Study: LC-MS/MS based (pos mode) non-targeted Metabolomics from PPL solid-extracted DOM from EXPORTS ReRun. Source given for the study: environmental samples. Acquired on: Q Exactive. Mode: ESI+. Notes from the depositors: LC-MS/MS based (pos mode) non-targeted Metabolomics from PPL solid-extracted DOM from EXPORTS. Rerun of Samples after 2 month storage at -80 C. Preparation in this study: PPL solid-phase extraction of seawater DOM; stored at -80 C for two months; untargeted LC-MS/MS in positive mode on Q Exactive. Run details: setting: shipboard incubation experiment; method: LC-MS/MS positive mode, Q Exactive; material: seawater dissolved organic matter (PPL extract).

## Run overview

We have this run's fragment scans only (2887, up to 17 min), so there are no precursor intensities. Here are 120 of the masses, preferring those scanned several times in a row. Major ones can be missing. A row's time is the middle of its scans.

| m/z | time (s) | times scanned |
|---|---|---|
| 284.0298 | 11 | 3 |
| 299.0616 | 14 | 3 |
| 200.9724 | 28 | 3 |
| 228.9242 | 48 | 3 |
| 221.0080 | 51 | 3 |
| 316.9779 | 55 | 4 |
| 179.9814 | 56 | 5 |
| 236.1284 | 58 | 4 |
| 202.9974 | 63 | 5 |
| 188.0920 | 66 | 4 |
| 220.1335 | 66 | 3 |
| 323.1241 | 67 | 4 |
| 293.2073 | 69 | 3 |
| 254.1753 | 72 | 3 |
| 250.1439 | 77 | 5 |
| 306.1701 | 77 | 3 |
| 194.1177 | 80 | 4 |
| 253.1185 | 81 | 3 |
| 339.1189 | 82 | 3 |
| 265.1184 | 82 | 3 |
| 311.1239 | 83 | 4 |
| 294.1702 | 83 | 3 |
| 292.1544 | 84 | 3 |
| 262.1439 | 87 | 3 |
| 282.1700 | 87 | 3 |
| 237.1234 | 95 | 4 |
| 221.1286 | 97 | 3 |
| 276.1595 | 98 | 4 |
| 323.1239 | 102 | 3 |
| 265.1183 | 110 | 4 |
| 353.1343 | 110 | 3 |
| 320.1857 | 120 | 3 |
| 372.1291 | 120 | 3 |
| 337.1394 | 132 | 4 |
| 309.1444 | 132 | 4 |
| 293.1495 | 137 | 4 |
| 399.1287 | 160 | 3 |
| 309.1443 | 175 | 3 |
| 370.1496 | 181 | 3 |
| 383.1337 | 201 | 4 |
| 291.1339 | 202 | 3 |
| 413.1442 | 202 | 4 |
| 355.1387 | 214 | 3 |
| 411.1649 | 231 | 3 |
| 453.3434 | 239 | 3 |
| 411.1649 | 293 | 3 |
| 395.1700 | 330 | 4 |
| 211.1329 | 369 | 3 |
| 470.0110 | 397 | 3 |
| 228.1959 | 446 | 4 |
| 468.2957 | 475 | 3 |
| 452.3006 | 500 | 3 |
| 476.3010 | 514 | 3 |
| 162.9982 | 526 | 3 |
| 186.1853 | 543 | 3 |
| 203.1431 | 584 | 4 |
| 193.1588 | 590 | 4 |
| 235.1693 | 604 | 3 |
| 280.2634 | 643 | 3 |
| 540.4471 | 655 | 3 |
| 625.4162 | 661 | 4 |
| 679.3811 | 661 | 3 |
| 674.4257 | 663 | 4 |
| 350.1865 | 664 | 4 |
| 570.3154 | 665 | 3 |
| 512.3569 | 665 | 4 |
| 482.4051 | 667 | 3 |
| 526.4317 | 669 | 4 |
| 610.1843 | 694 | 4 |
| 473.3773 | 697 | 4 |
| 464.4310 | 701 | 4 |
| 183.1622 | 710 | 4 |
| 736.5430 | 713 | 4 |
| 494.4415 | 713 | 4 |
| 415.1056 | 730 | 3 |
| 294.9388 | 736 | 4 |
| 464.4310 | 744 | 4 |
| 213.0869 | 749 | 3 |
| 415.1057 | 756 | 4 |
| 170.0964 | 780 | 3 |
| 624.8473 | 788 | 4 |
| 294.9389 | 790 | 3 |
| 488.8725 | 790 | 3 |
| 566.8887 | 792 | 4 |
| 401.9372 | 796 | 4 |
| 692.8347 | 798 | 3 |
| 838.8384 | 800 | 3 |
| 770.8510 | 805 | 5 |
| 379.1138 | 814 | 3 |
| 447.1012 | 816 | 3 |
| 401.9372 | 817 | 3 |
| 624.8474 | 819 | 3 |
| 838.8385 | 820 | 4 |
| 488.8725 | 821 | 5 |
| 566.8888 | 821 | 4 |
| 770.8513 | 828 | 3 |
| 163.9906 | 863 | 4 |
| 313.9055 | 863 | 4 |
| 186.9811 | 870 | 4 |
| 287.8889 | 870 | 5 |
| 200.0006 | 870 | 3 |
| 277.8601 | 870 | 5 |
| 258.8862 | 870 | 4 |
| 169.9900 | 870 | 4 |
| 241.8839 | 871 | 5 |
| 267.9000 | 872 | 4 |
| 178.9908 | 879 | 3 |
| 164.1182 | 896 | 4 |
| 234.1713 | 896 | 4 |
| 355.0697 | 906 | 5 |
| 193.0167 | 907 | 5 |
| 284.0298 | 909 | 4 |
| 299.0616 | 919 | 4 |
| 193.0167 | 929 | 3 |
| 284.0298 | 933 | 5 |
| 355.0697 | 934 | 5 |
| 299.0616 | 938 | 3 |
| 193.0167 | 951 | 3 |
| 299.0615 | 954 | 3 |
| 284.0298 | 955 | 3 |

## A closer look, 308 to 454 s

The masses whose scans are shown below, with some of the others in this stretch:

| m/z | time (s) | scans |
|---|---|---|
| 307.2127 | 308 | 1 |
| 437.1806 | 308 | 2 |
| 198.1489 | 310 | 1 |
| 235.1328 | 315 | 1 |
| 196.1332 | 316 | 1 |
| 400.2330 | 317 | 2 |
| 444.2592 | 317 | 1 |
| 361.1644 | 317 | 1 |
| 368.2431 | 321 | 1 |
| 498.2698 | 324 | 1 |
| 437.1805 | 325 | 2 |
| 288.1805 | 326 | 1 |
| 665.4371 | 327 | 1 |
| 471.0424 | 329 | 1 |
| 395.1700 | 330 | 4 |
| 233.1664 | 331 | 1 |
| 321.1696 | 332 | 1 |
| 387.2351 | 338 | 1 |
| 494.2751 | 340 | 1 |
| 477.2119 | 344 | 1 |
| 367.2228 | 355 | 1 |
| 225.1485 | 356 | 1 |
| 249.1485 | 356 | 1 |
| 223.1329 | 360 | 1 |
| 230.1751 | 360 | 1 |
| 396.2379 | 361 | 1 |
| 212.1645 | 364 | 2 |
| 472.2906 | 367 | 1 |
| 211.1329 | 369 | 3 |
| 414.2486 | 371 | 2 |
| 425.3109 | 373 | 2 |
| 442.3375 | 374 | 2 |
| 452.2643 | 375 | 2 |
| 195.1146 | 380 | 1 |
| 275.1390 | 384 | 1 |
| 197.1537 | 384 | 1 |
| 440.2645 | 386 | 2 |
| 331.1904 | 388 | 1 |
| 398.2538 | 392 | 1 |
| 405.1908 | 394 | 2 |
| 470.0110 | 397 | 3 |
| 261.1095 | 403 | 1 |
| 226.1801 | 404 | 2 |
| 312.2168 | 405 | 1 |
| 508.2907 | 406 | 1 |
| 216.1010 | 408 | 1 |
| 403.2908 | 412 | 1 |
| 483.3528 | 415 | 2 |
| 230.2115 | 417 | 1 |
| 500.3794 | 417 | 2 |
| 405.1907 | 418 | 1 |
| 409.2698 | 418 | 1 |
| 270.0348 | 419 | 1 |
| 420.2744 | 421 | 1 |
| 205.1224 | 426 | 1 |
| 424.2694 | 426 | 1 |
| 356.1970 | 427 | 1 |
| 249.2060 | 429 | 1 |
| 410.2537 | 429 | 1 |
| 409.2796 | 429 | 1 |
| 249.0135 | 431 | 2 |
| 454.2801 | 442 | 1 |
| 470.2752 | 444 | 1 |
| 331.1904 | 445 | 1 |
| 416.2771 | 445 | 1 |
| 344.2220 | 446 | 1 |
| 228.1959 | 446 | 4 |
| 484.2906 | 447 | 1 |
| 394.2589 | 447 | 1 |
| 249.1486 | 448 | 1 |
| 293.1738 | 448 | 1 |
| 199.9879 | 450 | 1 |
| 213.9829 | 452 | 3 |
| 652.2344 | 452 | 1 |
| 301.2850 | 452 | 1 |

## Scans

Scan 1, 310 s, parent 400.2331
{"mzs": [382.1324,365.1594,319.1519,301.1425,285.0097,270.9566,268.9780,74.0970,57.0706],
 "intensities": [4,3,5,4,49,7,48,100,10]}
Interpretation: Best ion formula, uncertain: C20H34NO7+. Another ion of the same compound would help confirm this. (p = 0.67).
Peak formulas, by exact mass:
- 74.0970 = C4H12N+
- 57.0706 = C4H9+

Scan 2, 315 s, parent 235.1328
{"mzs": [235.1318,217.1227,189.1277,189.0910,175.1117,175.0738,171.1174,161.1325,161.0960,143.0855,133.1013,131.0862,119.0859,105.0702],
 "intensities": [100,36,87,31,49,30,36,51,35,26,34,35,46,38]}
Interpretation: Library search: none. No confident formula. Losses from the precursor: CH2O2 to 189.1277, C2H4O2 to 175.1117, CH2O2 + H2O to 171.1174, C2H2O3 to 161.1325. By mass alone: 171.1174 C13H15+, 161.1325 C12H17+, 143.0855 C11H11+, 133.1013 C10H13+, 131.0862 C10H11+, 119.0859 C9H11+, 105.0702 C8H9+.

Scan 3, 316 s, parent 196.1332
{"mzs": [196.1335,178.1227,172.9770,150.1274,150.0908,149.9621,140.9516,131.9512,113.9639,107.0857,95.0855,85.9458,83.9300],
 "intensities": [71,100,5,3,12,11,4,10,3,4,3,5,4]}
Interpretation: Composition C11H18NO2+; not identified further. A better scan would help confirm this. (p = 0.98).
Peak formulas, by exact mass:
- 196.1335 = precursor
- 178.1227 = C11H16NO+ loss of H2O
- 150.0908 = C9H12NO+ loss of C2H6O

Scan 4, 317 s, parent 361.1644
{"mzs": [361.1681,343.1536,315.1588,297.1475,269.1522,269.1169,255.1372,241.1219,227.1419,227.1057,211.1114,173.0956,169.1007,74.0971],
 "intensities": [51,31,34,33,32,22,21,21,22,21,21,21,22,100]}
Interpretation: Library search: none. No confident formula. Losses from the precursor: H2O to 343.1536, CH2O2 to 315.1588.

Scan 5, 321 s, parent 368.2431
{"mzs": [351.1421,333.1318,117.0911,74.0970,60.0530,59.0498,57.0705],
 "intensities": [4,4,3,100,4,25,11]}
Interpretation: Composition C20H34NO5+; not identified further. (p = 0.95).
Peak formulas, by exact mass:
- 74.0970 = C4H12N+
- 59.0498 = C3H7O+
- 57.0705 = C4H9+

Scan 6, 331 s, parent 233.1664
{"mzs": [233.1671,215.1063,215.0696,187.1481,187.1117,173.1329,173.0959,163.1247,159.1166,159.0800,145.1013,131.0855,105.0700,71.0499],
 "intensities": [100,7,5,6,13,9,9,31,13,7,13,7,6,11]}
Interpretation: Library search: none. No confident formula. By mass alone: 173.1329 C13H17+, 145.1013 C11H13+, 131.0855 C10H11+, 105.0700 C8H9+.

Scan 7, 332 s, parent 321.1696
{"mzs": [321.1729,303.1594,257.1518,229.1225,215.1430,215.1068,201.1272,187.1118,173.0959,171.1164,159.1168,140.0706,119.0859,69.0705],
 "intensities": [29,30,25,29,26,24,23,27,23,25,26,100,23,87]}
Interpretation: Ion C18H25O5+, likely [M+H]+ of C18H24O5; structure open. (p = 0.84).
Peak formulas, by exact mass:
- 321.1729 = precursor
- 303.1594 = C18H23O4+ loss of H2O
- 229.1225 = C15H17O2+ loss of C3H8O3
- 215.1430 = C15H19O+
- 215.1068 = C14H15O2+
- 201.1272 = C14H17O+
- 187.1118 = C13H15O+
- 173.0959 = C12H13O+
- 171.1164 = C13H15+
- 159.1168 = C12H15+
- 119.0859 = C9H11+
- 69.0705 = C5H9+

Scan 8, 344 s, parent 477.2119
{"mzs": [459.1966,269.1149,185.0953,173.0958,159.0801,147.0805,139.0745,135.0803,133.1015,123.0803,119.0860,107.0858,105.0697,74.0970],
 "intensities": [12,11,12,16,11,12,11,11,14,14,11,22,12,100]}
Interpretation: Best ion formula, uncertain: C25H33O9+.

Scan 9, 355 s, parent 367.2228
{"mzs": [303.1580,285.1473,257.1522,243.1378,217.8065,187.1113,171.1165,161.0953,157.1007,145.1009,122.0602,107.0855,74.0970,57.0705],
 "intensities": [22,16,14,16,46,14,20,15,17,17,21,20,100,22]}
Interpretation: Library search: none. No confident formula. By mass alone: 122.0602 C7H8NO+, 107.0855 C8H11+, 74.0970 C4H12N+.

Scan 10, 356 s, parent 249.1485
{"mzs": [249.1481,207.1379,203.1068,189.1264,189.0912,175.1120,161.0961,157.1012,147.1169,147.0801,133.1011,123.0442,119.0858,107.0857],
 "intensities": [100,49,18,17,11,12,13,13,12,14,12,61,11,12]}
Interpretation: Ion C15H21O3+, likely [M+H]+ of C15H20O3; structure open. (p = 0.83).
Peak formulas, by exact mass:
- 249.1481 = precursor
- 207.1379 = C13H19O2+ loss of C2H2O
- 203.1068 = C13H15O2+ loss of C2H6O
- 189.0912 = C12H13O2+ loss of C3H8O
- 175.1120 = C12H15O+ loss of C3H6O2
- 161.0961 = C11H13O+ loss of C4H8O2
- 157.1012 = C12H13+ loss of C3H8O3
- 147.1169 = C11H15+
- 147.0801 = C10H11O+
- 133.1011 = C10H13+
- 123.0442 = C7H7O2+
- 119.0858 = C9H11+
- 107.0857 = C8H11+

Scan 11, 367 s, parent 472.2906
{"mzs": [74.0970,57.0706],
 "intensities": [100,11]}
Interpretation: Best ion formula, uncertain: C24H42NO8+. (p = 0.76).
Peak formulas, by exact mass:
- 74.0970 = C4H12N+
- 57.0706 = C4H9+

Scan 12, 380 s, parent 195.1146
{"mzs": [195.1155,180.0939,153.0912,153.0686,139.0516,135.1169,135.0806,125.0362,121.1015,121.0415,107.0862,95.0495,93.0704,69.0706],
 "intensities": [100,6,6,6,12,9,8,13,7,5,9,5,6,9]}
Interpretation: Ion C8H20O3P+, likely [M+H]+ of C8H19O3P; structure open. (p = 0.94). Likely class: Organic phosphonic acids and derivatives.
Peak formulas, by exact mass:
- 195.1155 = precursor
- 153.0686 = C5H14O3P+ loss of C3H6
- 139.0516 = C4H12O3P+ loss of C4H8
- 125.0362 = C3H10O3P+ loss of C5H10
- 107.0862 = C8H11+
- 93.0704 = C7H9+
- 69.0706 = C5H9+
Chance of each structure for C8H19O3P [M+H]+:
- Octylphosphonic acid, CCCCCCCCP(=O)(O)O, p=0.27
- other, p=0.73

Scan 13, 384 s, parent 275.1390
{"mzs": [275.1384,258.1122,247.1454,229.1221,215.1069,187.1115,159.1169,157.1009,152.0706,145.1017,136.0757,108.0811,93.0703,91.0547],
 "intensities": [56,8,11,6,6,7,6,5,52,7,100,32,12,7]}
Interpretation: Ion C15H19N2O3+, likely [M+H]+ of C15H18N2O3; structure open. (p = 0.86).
Peak formulas, by exact mass:
- 275.1384 = precursor
- 247.1454 = C14H19N2O2+ loss of CO
- 215.1069 = C14H15O2+ loss of CH4N2O
- 187.1115 = C13H15O+ loss of C2H4N2O2
- 159.1169 = C12H15+
- 157.1009 = C12H13+
- 152.0706 = C8H10NO2+
- 145.1017 = C11H13+
- 136.0757 = C8H10NO+
- 108.0811 = C7H10N+
- 93.0703 = C7H9+
- 91.0547 = C7H7+

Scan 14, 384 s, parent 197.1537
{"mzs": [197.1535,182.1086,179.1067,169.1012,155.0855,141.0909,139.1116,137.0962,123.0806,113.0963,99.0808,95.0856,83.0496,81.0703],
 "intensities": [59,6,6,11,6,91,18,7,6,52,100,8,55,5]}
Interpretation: Composition C12H21O2+; not identified further. (p = 0.99).
Peak formulas, by exact mass:
- 197.1535 = precursor
- 141.0909 = C8H13O2+ loss of C4H8
- 139.1116 = C9H15O+ loss of C3H6O
- 137.0962 = C9H13O+ loss of C3H8O
- 123.0806 = C8H11O+ loss of C4H10O
- 113.0963 = C7H13O+ loss of C5H8O
- 99.0808 = C6H11O+ loss of C6H10O
- 95.0856 = C7H11+
- 83.0496 = C5H7O+
- 81.0703 = C6H9+

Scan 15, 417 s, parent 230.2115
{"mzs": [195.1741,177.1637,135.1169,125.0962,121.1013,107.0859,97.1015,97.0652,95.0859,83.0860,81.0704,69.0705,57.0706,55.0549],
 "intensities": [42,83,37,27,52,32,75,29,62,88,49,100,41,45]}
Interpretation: Composition C13H28NO2+; not identified further. (p = 0.99). Likely class: Fatty Acyls.
Peak formulas, by exact mass:
- 195.1741 = C13H23O+ loss of H2O + NH3
- 177.1637 = C13H21+ loss of 2 H2O + NH3
- 135.1169 = C10H15+
- 125.0962 = C8H13O+
- 121.1013 = C9H13+
- 107.0859 = C8H11+
- 97.1015 = C7H13+
- 97.0652 = C6H9O+
- 95.0859 = C7H11+
- 83.0860 = C6H11+
- 81.0704 = C6H9+
- 69.0705 = C5H9+
- 57.0706 = C4H9+
- 55.0549 = C4H7+

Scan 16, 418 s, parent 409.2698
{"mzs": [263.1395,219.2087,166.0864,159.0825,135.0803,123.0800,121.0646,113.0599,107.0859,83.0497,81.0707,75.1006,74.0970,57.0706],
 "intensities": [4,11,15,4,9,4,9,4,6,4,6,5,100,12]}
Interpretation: Composition C22H37N2O5+; not identified further. Another ion of the same compound would help confirm this. (p = 0.90).
Peak formulas, by exact mass:
- 263.1395 = C14H19N2O3+
- 166.0864 = C9H12NO2+
- 135.0803 = C9H11O+
- 121.0646 = C8H9O+
- 107.0859 = C8H11+
- 83.0497 = C5H7O+
- 81.0707 = C6H9+
- 74.0970 = C4H12N+
- 57.0706 = C4H9+

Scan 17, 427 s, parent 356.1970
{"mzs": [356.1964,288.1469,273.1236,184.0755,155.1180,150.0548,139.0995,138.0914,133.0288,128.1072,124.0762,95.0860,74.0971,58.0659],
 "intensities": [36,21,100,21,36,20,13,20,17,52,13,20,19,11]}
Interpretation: Best ion formula, uncertain: C20H26N3O3+. (p = 0.53).
Peak formulas, by exact mass:
- 356.1964 = precursor
- 288.1469 = C16H20N2O3+•
- 273.1236 = C15H17N2O3+ loss of C5H9N
- 184.0755 = C12H10NO+
- 155.1180 = C8H15N2O+
- 150.0548 = C8H8NO2+
- 138.0914 = C8H12NO+
- 133.0288 = C8H5O2+
- 128.1072 = C7H14NO+
- 124.0762 = C7H10NO+
- 95.0860 = C7H11+
- 74.0971 = C4H12N+
- 58.0659 = C3H8N+

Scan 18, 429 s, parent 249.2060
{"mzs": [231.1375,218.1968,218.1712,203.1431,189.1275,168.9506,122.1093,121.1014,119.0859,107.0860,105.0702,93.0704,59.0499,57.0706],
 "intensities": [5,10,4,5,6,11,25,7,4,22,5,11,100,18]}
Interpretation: Ion C13H29O4+, likely [M+H]+ of C13H28O4; structure open. (p = 0.95). Likely class: Organooxygen compounds.
Peak formulas, by exact mass:
- 121.1014 = C9H13+
- 107.0860 = C8H11+
- 105.0702 = C8H9+
- 93.0704 = C7H9+
- 59.0499 = C3H7O+
- 57.0706 = C4H9+

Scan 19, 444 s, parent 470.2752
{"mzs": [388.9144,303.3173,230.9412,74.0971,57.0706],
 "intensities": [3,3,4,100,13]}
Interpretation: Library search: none. Tentative formulas, best first: C24H40NO8+ 0.34. By mass alone: 74.0971 C4H12N+.

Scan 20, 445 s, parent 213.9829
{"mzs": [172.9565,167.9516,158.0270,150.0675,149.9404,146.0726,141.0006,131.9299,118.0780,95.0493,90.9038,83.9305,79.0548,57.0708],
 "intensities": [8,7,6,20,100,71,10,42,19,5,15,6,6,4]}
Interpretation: Probably not a sample metabolite as such: iron adduct ion, FeC6H9N3Cl+. (p = 0.60)

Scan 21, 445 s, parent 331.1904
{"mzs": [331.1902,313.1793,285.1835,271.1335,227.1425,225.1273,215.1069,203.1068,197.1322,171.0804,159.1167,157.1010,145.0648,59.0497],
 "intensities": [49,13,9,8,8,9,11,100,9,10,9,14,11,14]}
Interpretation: [M+H]+ of C20H26O4, probably 15-Hydroxy-7-oxodehydroabietic acid, CC(C)(O)c1ccc2c(c1)C(=O)CC1C(C)(C(=O)O)CCCC21C. (p = 0.75).
Peak formulas, by exact mass:
- 331.1902 = precursor
- 271.1335 = C17H19O3+ loss of C3H8O
- 225.1273 = C16H17O+
- 215.1069 = C14H15O2+
- 203.1068 = C13H15O2+
- 197.1322 = C15H17+
- 171.0804 = C12H11O+
- 159.1167 = C12H15+
- 157.1010 = C12H13+
- 145.0648 = C10H9O+
- 59.0497 = C3H7O+
Chance of each structure for C20H26O4 [M+H]+:
- 15-Hydroxy-7-oxodehydroabietic acid, CC(C)(O)c1ccc2c(c1)C(=O)CC1C(C)(C(=O)O)CCCC21C, p=0.75
- CC(C)c1cc2c(cc1O)C(=O)CC1C(C)(C(=O)O)CCCC21C, p=0.04
- other, p=0.21

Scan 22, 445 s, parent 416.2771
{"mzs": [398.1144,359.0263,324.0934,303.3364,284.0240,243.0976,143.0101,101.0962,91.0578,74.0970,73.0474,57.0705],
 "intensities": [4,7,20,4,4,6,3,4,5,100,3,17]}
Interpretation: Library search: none. Tentative formulas, best first: C18H43NO7P+ 0.40. By mass alone: 74.0970 C4H12N+, 57.0705 C4H9+.

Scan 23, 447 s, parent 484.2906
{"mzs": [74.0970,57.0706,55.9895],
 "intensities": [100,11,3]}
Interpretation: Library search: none. Tentative formulas, best first: C25H42NO8+ 0.35. By mass alone: 74.0970 C4H12N+.

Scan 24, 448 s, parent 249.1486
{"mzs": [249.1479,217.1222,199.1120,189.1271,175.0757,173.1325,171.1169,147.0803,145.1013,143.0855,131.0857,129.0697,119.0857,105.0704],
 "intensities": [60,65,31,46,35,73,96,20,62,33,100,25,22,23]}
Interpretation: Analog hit: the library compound | COC(=O)C1=CC(O)C23OOC1CC2(C)CCC3C(C)C | [M+H-2H2O]+ | delta -12.0000 | -C. Ion formula C15H21O3+. The link is tentative.
Peak formulas, by exact mass:
- 249.1479 = precursor
- 217.1222 = C14H17O2+ loss of CH4O
- 199.1120 = C14H15O+
- 189.1271 = C13H17O+ loss of C2H4O2
- 175.0757 = C11H11O2+ loss of C4H10O
- 173.1325 = C13H17+ loss of C2H4O3
- 171.1169 = C13H15+ loss of C2H6O3
- 147.0803 = C10H11O+
- 145.1013 = C11H13+
- 143.0855 = C11H11+
- 131.0857 = C10H11+
- 119.0857 = C9H11+
- 105.0704 = C8H9+

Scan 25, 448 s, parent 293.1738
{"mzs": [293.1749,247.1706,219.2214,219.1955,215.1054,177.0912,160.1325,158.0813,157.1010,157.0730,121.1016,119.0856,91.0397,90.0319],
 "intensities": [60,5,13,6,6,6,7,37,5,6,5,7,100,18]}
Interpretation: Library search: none. No confident formula. By mass alone: 119.0856 C9H11+.

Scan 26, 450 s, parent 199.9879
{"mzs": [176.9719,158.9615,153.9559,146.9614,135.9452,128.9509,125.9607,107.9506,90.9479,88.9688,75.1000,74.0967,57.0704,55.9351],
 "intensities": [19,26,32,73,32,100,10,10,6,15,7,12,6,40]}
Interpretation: Likely inorganic or metal-containing ion. (p = 0.80)

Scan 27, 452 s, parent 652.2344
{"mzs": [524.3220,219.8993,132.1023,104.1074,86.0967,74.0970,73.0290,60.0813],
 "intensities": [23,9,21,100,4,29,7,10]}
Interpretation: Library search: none. No confident formula. By mass alone: 132.1023 C6H14NO2+, 104.1074 C5H14NO+, 74.0970 C4H12N+, 73.0290 C3H5O2+, 60.0813 C3H10N+. Possible markers: 104.1074 (choline).

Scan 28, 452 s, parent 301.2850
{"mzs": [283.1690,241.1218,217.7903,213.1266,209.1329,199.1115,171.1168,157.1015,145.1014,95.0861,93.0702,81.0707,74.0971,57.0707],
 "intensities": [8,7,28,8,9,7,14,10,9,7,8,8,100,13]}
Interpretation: Best ion formula, uncertain: C17H37N2O2+. A better scan would help confirm this. (p = 0.84).
Peak formulas, by exact mass:
- 145.1014 = C11H13+
- 95.0861 = C7H11+
- 93.0702 = C7H9+
- 81.0707 = C6H9+
- 74.0971 = C4H12N+
- 57.0707 = C4H9+

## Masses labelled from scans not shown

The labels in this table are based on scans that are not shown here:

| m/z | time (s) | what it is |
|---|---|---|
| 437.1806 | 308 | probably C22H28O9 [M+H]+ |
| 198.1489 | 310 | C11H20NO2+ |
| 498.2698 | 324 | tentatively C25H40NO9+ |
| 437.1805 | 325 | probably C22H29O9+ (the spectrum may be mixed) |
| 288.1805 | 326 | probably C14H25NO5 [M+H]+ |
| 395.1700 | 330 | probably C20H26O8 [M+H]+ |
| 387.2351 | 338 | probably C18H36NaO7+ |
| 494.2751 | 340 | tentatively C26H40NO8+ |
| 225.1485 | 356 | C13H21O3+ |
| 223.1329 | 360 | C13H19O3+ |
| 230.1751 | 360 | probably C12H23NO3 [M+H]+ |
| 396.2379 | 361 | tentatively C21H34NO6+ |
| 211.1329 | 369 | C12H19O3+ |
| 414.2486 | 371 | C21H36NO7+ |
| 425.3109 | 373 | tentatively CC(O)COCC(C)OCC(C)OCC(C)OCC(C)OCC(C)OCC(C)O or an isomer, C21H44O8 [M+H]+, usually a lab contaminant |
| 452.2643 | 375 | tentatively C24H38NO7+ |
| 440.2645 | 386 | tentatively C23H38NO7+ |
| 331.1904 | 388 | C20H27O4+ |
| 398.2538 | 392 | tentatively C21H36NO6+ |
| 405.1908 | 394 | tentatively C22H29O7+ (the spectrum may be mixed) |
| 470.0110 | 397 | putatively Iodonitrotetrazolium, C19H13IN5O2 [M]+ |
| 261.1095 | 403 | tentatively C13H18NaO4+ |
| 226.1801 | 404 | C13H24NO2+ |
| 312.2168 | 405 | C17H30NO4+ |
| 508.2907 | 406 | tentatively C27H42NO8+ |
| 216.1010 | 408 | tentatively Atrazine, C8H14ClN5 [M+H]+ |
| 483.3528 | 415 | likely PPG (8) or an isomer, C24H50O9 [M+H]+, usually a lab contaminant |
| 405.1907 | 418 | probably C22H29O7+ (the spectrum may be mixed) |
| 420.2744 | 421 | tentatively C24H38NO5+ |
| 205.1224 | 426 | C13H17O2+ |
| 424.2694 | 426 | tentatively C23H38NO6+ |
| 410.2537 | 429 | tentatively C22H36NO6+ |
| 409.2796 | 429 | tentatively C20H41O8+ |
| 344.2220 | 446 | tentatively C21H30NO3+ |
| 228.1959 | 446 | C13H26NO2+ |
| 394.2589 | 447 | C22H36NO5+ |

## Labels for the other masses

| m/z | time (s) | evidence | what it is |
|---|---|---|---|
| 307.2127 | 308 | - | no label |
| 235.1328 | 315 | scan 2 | no label |
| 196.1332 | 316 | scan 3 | probably C11H18NO2+ |
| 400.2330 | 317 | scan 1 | tentatively C20H34NO7+ |
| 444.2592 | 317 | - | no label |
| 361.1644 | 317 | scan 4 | no label |
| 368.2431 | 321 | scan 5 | C20H34NO5+ |
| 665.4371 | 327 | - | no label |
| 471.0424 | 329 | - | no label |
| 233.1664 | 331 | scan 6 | no label |
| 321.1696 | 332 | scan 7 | probably C18H24O5 [M+H]+ |
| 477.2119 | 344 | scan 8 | tentatively C25H33O9+ |
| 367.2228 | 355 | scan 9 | no label |
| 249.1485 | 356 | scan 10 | probably C15H20O3 [M+H]+ |
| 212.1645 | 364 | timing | probably [M+H-H2O]+ of the molecule that gives 230.1751 (C12H23NO3) |
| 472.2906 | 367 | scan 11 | tentatively C24H42NO8+ |
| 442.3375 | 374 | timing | probably [M+NH4]+ of the molecule that gives 425.3109 (tentatively CC(O)COCC(C)OCC(C)OCC(C)OCC(C)OCC(C)OCC(C)O or an isomer), usually a lab contaminant |
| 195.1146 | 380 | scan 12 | probably C8H19O3P [M+H]+ |
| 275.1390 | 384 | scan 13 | probably C15H18N2O3 [M+H]+ |
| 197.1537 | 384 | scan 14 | C12H21O2+ |
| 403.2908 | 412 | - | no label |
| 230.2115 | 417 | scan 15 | C13H28NO2+ |
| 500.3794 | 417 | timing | probably [M+NH4]+ of the molecule that gives 483.3528 (likely PPG (8) or an isomer), usually a lab contaminant |
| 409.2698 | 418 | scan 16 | probably C22H37N2O5+ |
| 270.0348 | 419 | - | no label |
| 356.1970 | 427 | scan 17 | tentatively C20H26N3O3+ |
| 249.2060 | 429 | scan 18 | probably C13H28O4 [M+H]+ |
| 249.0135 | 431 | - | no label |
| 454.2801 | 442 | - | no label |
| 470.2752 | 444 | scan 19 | no label |
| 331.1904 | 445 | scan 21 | likely 15-Hydroxy-7-oxodehydroabietic acid, C20H26O4 [M+H]+ |
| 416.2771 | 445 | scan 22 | no label |
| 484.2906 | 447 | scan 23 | no label |
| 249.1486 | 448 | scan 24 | C15H21O3+ |
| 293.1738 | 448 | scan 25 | no label |
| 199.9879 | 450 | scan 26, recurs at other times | probably an inorganic or metal-containing ion (perhaps background, or a peak's tail) |
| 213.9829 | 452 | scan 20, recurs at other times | probably an iron adduct ion (perhaps background, or a peak's tail) |
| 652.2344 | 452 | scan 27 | no label |
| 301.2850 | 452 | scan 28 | tentatively C17H37N2O2+ |

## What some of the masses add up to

- At 360 s, 2 masses probably come from one molecule, C12H23NO3: 230.1751 [M+H]+ and 212.1645 [M+H-H2O]+.
- At 373 s, 2 masses probably come from one molecule, tentatively CC(O)COCC(C)OCC(C)OCC(C)OCC(C)OCC(C)OCC(C)O or an isomer (C21H44O8), usually a lab contaminant: 425.3109 [M+H]+ and 442.3375 [M+NH4]+.
- At 415 s, 2 masses probably come from one molecule, likely PPG (8) or an isomer (C24H50O9), usually a lab contaminant: 483.3528 [M+H]+ and 500.3794 [M+NH4]+.